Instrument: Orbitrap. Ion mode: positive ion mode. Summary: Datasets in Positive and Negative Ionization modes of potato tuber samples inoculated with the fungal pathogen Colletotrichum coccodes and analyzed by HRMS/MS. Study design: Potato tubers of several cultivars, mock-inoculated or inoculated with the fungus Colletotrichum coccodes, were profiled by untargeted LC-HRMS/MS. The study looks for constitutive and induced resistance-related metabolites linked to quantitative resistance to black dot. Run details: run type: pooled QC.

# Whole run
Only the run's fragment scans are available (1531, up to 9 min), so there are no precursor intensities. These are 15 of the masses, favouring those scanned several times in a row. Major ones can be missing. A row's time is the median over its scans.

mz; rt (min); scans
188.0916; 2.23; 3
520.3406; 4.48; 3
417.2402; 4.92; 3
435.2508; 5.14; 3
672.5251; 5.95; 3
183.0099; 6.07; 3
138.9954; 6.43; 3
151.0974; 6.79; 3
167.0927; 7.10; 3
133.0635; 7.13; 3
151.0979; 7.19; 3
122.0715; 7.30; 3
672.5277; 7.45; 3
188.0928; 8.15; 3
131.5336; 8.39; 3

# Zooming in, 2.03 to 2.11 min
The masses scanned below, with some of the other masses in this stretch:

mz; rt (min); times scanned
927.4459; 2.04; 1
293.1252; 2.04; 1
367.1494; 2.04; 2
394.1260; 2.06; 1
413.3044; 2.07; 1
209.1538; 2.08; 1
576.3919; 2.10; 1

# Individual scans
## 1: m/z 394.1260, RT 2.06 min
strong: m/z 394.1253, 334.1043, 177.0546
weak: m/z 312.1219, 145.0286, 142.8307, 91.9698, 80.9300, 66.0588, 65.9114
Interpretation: Likely formula C20H21NO6 ([M+Na]+, ion C20H21NNaO6+). Estimated probability 0.98. Class: Cinnamic acids and derivatives.
Candidates for C20H21NO6 [M+Na]+, with the chance of each: COc1cc(C=CC(=O)NCC(OC(C)=O)c2ccc(O)cc2)ccc1O (in silico): 0.21; not listed: 0.79
Fragment ions: 145.0286 = C9H5O2+; 177.0546 = C10H9O3+; 334.1043 = C18H17NNaO4+; 394.1253 = C20H21NNaO6+ precursor

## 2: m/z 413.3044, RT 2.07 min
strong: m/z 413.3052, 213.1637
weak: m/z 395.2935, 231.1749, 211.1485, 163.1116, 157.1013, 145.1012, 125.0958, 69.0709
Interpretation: Ion formula C27H41O3+; adduct and structure open. Estimated probability 0.94.
Fragment ions: 69.0709 = C5H9+; 125.0958 = C8H13O+; 145.1012 = C11H13+; 157.1013 = C12H13+; 163.1116 = C11H15O+; 211.1485 = C16H19+; 213.1637 = C16H21+; 231.1749 = C16H23O+; 395.2935 = C27H39O2+; 413.3052 = C27H41O3+ precursor

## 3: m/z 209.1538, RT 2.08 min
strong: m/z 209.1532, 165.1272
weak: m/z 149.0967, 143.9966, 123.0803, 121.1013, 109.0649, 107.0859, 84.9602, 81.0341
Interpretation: Ion formula C13H21O2+; adduct and structure open. Estimated probability 1.00.
Fragment ions: 81.0341 = C5H5O+; 107.0859 = C8H11+; 109.0649 = C7H9O+; 121.1013 = C9H13+; 123.0803 = C8H11O+; 149.0967 = C10H13O+; 165.1272 = C11H17O+; 209.1532 = C13H21O2+ precursor

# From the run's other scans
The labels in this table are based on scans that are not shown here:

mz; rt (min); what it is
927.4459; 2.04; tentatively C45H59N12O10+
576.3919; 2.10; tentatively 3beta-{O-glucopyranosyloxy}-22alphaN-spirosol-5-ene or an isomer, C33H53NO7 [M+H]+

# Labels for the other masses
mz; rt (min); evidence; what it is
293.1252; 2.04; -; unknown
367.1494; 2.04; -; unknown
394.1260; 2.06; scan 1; probably C20H21NO6 [M+Na]+
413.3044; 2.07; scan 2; C27H41O3+
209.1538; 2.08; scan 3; C13H21O2+